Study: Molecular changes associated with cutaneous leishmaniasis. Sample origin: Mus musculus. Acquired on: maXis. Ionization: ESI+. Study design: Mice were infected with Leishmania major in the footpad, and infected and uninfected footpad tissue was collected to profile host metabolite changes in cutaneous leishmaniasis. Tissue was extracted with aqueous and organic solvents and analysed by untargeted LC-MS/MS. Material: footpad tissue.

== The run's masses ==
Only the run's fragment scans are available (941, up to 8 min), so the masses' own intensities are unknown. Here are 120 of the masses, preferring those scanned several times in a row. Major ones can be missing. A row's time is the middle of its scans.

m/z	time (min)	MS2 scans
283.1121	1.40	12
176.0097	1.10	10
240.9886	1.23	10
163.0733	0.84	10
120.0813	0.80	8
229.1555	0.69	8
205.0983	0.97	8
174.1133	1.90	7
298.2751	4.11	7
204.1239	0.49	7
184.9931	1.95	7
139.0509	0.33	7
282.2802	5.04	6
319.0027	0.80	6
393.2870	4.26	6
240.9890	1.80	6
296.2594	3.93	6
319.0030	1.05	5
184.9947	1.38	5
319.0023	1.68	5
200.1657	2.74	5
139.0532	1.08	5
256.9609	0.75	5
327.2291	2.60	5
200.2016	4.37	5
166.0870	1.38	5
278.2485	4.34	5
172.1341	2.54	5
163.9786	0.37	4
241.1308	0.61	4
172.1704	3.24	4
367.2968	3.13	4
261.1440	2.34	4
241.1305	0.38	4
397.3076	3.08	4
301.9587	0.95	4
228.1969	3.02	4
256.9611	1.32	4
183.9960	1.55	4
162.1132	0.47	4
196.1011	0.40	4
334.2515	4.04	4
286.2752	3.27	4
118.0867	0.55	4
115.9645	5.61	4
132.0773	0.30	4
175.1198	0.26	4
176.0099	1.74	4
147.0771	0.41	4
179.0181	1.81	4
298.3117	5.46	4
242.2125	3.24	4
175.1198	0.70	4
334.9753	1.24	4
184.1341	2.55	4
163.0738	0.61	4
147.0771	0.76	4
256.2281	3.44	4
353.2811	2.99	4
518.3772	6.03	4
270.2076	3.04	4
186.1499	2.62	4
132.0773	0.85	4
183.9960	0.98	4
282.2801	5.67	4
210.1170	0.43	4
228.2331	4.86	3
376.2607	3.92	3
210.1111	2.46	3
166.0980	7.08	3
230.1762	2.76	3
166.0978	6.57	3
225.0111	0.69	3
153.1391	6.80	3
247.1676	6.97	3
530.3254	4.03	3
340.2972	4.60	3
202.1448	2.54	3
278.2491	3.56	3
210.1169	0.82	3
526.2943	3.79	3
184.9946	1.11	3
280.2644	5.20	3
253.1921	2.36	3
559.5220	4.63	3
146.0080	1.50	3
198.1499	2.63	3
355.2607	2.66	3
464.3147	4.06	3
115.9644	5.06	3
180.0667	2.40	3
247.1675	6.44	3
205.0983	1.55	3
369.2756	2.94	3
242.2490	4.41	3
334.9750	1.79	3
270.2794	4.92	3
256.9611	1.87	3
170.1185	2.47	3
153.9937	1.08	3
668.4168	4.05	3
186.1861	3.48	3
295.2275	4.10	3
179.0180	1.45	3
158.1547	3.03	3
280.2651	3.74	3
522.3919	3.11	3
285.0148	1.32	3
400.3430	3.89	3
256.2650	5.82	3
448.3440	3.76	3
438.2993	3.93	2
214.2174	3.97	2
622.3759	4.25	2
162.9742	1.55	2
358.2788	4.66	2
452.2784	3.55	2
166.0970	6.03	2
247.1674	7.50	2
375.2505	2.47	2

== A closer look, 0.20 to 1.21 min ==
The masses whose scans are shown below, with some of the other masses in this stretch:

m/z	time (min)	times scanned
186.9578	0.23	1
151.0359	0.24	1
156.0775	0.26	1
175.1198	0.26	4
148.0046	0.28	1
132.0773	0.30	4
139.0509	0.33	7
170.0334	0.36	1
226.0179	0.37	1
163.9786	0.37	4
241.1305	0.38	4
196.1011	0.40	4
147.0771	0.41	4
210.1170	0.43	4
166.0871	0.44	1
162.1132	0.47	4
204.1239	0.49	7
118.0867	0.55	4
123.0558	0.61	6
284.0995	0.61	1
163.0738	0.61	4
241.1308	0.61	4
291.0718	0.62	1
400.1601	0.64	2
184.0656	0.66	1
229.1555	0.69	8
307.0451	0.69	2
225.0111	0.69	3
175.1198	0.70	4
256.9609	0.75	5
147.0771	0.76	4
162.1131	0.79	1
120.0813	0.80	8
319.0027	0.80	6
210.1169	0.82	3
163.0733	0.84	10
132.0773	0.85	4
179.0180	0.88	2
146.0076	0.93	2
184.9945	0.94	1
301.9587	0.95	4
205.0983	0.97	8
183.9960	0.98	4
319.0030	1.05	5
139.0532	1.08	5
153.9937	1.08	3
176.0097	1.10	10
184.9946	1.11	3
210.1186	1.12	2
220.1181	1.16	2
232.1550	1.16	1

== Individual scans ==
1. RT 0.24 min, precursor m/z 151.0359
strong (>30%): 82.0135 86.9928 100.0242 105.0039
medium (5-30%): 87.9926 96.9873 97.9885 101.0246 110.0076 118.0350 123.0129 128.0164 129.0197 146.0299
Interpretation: Likely magnesium adduct ion: MgC5H7N2O2+.

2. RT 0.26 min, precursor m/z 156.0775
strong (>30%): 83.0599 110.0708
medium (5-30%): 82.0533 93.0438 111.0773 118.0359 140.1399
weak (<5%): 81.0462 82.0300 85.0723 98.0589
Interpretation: [M+H]+ of C6H9N3O2: histidine, NC(Cc1c[nH]cn1)C(=O)O. Likely class: Carboxylic acids and derivatives.
Chance of each structure for C6H9N3O2 [M+H]+: 0.91 histidine, NC(Cc1c[nH]cn1)C(=O)O; 0.09 not listed
Annotated peaks: 110.0708 = C5H8N3+ histidine immonium; 93.0438 = C5H5N2+; 83.0599 = C4H7N2+ from *Cc1c[nH]cn1; 82.0300 = C4H4NO+; 81.0462 = C4H5N2+ from *Cc1c[nH]cn1

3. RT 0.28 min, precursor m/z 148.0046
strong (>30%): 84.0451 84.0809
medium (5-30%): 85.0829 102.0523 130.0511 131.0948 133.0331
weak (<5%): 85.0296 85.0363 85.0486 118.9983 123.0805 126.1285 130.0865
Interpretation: No confident match or formula.

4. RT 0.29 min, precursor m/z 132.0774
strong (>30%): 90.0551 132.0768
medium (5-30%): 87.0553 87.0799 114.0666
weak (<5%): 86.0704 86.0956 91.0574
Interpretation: Likely Creatine, CN(CC(=O)O)C(=N)N (C4H9N3O2, [M+H]+). A better scan would help confirm this.
Chance of each structure for C4H9N3O2 [M+H]+: 0.77 Creatine, CN(CC(=O)O)C(=N)N; 0.23 not listed
Annotated peaks: 132.0768 = C4H10N3O2+ (precursor); 114.0666 = C4H8N3O+; 90.0551 = C3H8NO2+; 87.0553 = C3H7N2O+

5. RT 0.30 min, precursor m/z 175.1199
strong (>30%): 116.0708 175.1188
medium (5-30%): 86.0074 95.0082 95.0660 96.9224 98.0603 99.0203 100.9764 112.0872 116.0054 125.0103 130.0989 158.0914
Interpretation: Tentatively Arginine, NC(N)=NCCCC(N)C(=O)O (C6H14N4O2, [M+H]+). A better scan would help confirm this.
Chance of each structure for C6H14N4O2 [M+H]+: 0.51 Arginine, NC(N)=NCCCC(N)C(=O)O; 0.03 3-amino-5-(diaminomethylideneamino)pentanoic acid, N=C(N)NCCC(N)CC(=O)O; 0.46 not listed
Annotated peaks: 175.1188 = C6H15N4O2+ (precursor); 158.0914 = C6H12N3O2+; 130.0989 = C5H12N3O+; 116.0708 = C5H10NO2+; 112.0872 = C5H10N3+; 98.0603 = C5H8NO+

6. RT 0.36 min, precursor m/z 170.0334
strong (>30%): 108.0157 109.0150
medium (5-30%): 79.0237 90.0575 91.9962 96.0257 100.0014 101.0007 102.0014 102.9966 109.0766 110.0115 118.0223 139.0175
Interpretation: Elutes with scan 4, and the two masses fit one molecule, C4H9N3O2, as [M+H]+ there and [M+K]+ here. That would make the ion C4H9KN3O2+.

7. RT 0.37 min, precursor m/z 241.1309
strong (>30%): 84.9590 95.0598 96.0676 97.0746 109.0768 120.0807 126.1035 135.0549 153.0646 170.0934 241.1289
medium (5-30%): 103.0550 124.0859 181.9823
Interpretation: Ion C10H17N4O3+, likely [M+H]+ of C10H16N4O3; structure open.
Chance of each structure for C10H16N4O3 [M+H]+: 0.29 Anserine, Cn1cncc1CC(NC(=O)CCN)C(=O)O; 0.07 CC(N)C(=O)NC(Cc1cncn1C)C(=O)O; 0.64 not listed
Annotated peaks: 241.1289 = C10H17N4O3+ (precursor); 170.0934 = C7H12N3O2+; 153.0646 = C7H9N2O2+; 135.0549 = C7H7N2O+; 126.1035 = C6H12N3+; 124.0859 = C6H10N3+; 120.0807 = C8H10N+; 109.0768 = C6H9N2+; 103.0550 = C8H7+; 97.0746 = C5H9N2+; 95.0598 = C5H7N2+

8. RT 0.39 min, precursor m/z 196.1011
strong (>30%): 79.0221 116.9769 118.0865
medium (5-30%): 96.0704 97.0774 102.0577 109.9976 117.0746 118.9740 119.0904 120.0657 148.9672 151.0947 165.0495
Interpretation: Tentative composition C7H18NO3S+. A better scan would help confirm this.
Annotated peaks: 120.0657 = C4H10NO3+; 118.0865 = C5H12NO2+; 117.0746 = C6H13S+; 79.0221 = C2H7OS+

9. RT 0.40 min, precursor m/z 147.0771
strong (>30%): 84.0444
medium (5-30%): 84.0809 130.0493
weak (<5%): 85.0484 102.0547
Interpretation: Glutamine, C5H10N2O3, [M+H]+, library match (level 2). SMILES C(CC(=N)O)C(N)C(=O)O.
Annotated peaks: 130.0493 = C5H8NO3+; 102.0547 = C4H8NO2+; 84.0444 = C4H6NO+

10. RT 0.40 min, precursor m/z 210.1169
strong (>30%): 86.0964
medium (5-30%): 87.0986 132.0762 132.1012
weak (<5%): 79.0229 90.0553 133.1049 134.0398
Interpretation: Fragments with one fitting formula: 86.0964 C5H12N+. Formula candidates: C8H20NO3S+, score 0.50.

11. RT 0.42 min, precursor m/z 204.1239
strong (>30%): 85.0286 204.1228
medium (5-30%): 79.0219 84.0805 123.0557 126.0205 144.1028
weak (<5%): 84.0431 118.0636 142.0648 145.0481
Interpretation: Composition C9H18NO4+; not identified further.
Annotated peaks: 204.1228 = C9H18NO4+ (precursor); 145.0481 = C6H9O4+; 144.1028 = C7H14NO2+; 85.0286 = C4H5O2+; 84.0805 = C5H10N+

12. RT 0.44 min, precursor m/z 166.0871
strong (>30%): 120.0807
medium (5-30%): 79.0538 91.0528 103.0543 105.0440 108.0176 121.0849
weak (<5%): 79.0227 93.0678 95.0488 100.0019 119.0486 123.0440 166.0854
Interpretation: [M+H]+ of C9H11NO2; probably Phenylalanine, NC(Cc1ccccc1)C(=O)O or a near isomer.
Chance of each structure for C9H11NO2 [M+H]+: 0.46 Phenylalanine, NC(Cc1ccccc1)C(=O)O; 0.54 not listed
Annotated peaks: 166.0854 = C9H12NO2+ (precursor); 120.0807 = C8H10N+; 103.0543 = C8H7+; 91.0528 = C7H7+; 79.0538 = C6H7+

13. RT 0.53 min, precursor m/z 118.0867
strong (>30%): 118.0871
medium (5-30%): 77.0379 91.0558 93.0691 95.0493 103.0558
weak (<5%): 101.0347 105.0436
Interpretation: Composition C5H12NO2+; not identified further.

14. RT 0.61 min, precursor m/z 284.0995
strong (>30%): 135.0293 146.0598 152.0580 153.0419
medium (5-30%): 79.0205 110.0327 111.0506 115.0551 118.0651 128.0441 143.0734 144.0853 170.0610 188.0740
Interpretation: Ion C10H14N5O5+, likely [M+H]+ of C10H13N5O5; structure open.
Chance of each structure for C10H13N5O5 [M+H]+: 0.22 Guanosine, Nc1nc2c(ncn2C2OC(CO)C(O)C2O)c(=O)[nH]1; 0.14 7-beta-Ribofuranosylguanine, Nc1nc2ncn(C3OC(CO)C(O)C3O)c2c(=O)[nH]1; 0.04 Nc1nc2c(ncn2C2(O)C(O)COC2CO)c(=O)[nH]1; 0.60 not listed
Annotated peaks: 153.0419 = C5H5N4O2+; 152.0580 = C5H6N5O+; 128.0441 = C4H6N3O2+; 118.0651 = C8H8N+

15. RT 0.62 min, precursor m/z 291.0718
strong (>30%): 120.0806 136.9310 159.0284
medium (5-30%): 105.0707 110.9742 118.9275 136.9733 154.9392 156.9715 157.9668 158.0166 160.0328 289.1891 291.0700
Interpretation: Tentatively Inosine, O=c1nc[nH]c2c1ncn2C1OC(CO)C(O)C1O (C10H12N4O5, [M+Na]+). A better scan would help confirm this.
Chance of each structure for C10H12N4O5 [M+Na]+: 0.53 Inosine, O=c1nc[nH]c2c1ncn2C1OC(CO)C(O)C1O; 0.04 Allopurinol riboside, OCC1OC(n2ncc3c(O)ncnc32)C(O)C1O; 0.43 not listed
Annotated peaks: 291.0700 = C10H12N4NaO5+ (precursor); 159.0284 = C5H4N4NaO+; 120.0806 = C8H10N+; 105.0707 = C8H9+

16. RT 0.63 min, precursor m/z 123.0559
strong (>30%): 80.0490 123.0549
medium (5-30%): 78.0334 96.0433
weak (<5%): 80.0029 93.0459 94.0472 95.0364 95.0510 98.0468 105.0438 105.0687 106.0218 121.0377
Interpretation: Likely Nicotinamide, NC(=O)c1cccnc1 (C6H6N2O, [M+H]+).
Chance of each structure for C6H6N2O [M+H]+: 0.88 Nicotinamide, NC(=O)c1cccnc1; 0.12 not listed
Annotated peaks: 123.0549 = C6H7N2O+ (precursor); 96.0433 = C5H6NO+; 80.0490 = C5H6N+; 78.0334 = C5H4N+

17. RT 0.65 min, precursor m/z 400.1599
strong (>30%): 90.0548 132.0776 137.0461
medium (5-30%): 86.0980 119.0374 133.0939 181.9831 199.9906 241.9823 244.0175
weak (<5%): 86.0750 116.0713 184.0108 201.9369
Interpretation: Fragments with one fitting formula: 90.0548 C3H8NO2+, 86.0980 C5H12N+.

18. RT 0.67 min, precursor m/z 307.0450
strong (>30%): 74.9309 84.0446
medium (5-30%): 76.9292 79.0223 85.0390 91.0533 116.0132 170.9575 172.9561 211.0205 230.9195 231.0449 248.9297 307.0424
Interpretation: Comes out with scan 15, and together they fit one molecule, C10H12N4O5, as [M+Na]+ there and [M+K]+ here. Going by this scan only: Fragments with one fitting formula: 85.0390 C3H5N2O+.

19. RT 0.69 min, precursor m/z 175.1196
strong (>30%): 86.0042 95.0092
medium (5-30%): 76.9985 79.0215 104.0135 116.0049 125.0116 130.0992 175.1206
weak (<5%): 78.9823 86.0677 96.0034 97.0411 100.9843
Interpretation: Composition C6H15N4O2+; not identified further. Much of the strong signal is not assigned to this ion.

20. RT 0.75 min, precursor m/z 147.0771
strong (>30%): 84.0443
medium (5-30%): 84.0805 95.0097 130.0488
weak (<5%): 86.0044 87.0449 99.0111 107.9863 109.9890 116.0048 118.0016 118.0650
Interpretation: Likely Glutamine, NC(=O)CCC(N)C(=O)O (C5H10N2O3, [M+H]+). A better scan would help confirm this.
Chance of each structure for C5H10N2O3 [M+H]+: 0.85 Glutamine, NC(=O)CCC(N)C(=O)O; 0.15 not listed
Annotated peaks: 130.0488 = C5H8NO3+; 84.0443 = C4H6NO+

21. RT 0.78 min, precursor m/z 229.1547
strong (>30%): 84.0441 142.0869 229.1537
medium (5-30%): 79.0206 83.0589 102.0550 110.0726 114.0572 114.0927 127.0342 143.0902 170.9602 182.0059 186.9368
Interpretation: Fragments with one fitting formula: 102.0550 C4H8NO2+.

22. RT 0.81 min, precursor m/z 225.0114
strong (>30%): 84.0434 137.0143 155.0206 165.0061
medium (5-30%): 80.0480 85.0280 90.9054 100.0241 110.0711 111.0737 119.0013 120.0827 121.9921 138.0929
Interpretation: Formula candidates: C7H10KN2O2S+, score 0.24.

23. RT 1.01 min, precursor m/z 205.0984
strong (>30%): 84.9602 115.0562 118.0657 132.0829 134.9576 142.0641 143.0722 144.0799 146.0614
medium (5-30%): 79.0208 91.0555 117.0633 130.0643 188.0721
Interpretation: Composition C11H13N2O2+; not identified further.
Chance of each structure for C11H12N2O2 [M+H]+: 0.21 Tryptophan, NC(Cc1c[nH]c2ccccc12)C(=O)O; 0.79 not listed
Annotated peaks: 188.0721 = C11H10NO2+; 146.0614 = C9H8NO+; 144.0799 = C10H10N+; 142.0641 = C10H8N+; 132.0829 = C9H10N+; 130.0643 = C9H8N+; 118.0657 = C8H8N+; 115.0562 = C9H7+; 91.0555 = C7H7+

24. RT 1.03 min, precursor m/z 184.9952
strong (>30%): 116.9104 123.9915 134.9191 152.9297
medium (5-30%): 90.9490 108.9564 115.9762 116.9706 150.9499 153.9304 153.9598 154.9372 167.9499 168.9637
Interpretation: Reads as inorganic or metal-containing ion.

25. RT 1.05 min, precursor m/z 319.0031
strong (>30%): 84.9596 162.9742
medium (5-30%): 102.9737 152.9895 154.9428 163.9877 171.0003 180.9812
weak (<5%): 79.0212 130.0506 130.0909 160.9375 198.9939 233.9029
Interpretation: Reads as inorganic or metal-containing ion. A better scan would help confirm this.

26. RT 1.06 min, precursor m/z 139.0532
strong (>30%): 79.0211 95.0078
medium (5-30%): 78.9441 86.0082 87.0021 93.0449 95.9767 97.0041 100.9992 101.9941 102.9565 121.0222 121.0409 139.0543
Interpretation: Ion C3H11N2O2S+, likely [M+H]+ of C3H10N2O2S; structure open. A better scan would help confirm this.
Annotated peaks: 139.0543 = C3H11N2O2S+ (precursor); 87.0021 = C2H3N2S+; 79.0211 = C2H7OS+

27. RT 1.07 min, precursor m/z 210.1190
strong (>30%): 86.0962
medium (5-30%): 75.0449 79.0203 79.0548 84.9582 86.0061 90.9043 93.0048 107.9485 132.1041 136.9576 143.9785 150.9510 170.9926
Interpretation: Fragments with one fitting formula: 86.0962 C5H12N+, 75.0449 C3H7O2+.

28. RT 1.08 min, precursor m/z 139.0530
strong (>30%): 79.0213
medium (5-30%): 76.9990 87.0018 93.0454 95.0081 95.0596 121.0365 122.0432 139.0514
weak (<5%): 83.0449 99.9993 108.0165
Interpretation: Ion C3H11N2O2S+, likely [M+H]+ of C3H10N2O2S; structure open. A better scan would help confirm this.
Annotated peaks: 87.0018 = C2H3N2S+; 79.0213 = C2H7OS+

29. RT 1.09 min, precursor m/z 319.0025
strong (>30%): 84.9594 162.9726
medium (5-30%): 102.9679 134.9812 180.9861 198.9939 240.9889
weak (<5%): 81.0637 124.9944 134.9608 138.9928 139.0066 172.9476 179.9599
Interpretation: Reads as inorganic or metal-containing ion.

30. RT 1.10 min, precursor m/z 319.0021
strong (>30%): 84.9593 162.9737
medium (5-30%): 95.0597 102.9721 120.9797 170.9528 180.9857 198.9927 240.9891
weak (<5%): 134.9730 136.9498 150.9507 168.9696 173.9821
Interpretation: Reads as inorganic or metal-containing ion.

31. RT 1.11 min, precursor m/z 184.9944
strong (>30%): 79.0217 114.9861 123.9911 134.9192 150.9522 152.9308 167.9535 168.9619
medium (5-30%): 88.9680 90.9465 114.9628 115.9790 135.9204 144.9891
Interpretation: Reads as inorganic or metal-containing ion. A better scan would help confirm this.

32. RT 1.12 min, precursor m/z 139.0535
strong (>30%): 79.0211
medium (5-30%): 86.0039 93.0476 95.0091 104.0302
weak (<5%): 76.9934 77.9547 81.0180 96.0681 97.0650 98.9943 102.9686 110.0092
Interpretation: Ion C3H11N2O2S+, likely [M+H]+ of C3H10N2O2S; structure open. A better scan would help confirm this.
Annotated peaks: 93.0476 = C2H9N2S+; 79.0211 = C2H7OS+

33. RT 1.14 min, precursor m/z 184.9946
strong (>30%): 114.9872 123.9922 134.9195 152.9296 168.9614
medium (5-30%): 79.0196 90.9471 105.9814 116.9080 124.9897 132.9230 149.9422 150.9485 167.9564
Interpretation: Reads as inorganic or metal-containing ion.

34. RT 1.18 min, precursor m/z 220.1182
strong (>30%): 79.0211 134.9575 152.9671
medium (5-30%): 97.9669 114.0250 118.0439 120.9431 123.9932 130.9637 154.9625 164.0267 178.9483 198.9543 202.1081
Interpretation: Tentative composition C9H18NO5+. A better scan would help confirm this. Much of the strong signal is not assigned to this ion.

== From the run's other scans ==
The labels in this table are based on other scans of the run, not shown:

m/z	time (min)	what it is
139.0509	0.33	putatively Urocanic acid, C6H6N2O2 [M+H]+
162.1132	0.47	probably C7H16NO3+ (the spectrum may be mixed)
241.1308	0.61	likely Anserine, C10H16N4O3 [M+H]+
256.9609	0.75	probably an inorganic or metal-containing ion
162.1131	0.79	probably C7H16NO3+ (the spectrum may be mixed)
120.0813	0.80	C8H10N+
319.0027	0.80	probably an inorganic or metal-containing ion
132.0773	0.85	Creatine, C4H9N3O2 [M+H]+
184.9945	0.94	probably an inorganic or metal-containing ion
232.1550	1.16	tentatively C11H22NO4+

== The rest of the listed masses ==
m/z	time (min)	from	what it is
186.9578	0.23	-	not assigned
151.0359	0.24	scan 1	probably a magnesium adduct ion
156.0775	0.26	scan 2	histidine, C6H9N3O2 [M+H]+
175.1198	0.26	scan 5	tentatively Arginine, C6H14N4O2 [M+H]+
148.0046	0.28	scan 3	not assigned
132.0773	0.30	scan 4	likely Creatine, C4H9N3O2 [M+H]+
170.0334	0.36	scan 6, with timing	probably [M+K]+ of the molecule that gives 132.0773 (likely Creatine)
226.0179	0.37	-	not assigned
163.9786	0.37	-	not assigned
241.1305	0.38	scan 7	probably C10H16N4O3 [M+H]+
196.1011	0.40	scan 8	tentatively C7H18NO3S+
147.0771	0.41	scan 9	putatively Glutamine, C5H10N2O3 [M+H]+
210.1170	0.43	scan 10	not assigned
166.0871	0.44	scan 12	likely Phenylalanine or an isomer, C9H11NO2 [M+H]+
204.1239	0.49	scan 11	C9H18NO4+
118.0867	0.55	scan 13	probably C5H12NO2+
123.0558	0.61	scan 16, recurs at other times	likely Nicotinamide, C6H6N2O [M+H]+ (perhaps background, or a peak's tail)
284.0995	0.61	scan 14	probably C10H13N5O5 [M+H]+
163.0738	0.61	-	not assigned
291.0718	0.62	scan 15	tentatively Inosine, C10H12N4O5 [M+Na]+
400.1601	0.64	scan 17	not assigned
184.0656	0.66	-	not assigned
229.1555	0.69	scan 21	not assigned
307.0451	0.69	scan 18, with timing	probably [M+K]+ of the molecule that gives 291.0718 (tentatively Inosine)
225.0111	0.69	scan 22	not assigned
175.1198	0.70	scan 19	probably C6H15N4O2+ (the spectrum may be mixed)
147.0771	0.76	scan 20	likely Glutamine, C5H10N2O3 [M+H]+
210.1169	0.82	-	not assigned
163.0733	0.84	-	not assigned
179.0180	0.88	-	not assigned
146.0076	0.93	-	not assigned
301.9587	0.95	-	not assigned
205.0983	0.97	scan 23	C11H13N2O2+
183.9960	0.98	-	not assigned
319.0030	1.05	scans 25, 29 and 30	probably an inorganic or metal-containing ion
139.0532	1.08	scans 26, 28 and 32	probably C3H10N2O2S [M+H]+
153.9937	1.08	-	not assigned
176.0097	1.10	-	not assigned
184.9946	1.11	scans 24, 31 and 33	probably an inorganic or metal-containing ion
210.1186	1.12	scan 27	not assigned
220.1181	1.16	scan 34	tentatively C9H18NO5+ (the spectrum may be mixed)

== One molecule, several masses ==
- At 0.30 min, 2 masses probably come from one molecule, likely Creatine (C4H9N3O2): 132.0773 [M+H]+ and 170.0334 [M+K]+.
- At 0.62 min, 2 masses probably come from one molecule, tentatively Inosine (C10H12N4O5): 291.0718 [M+Na]+ and 307.0451 [M+K]+.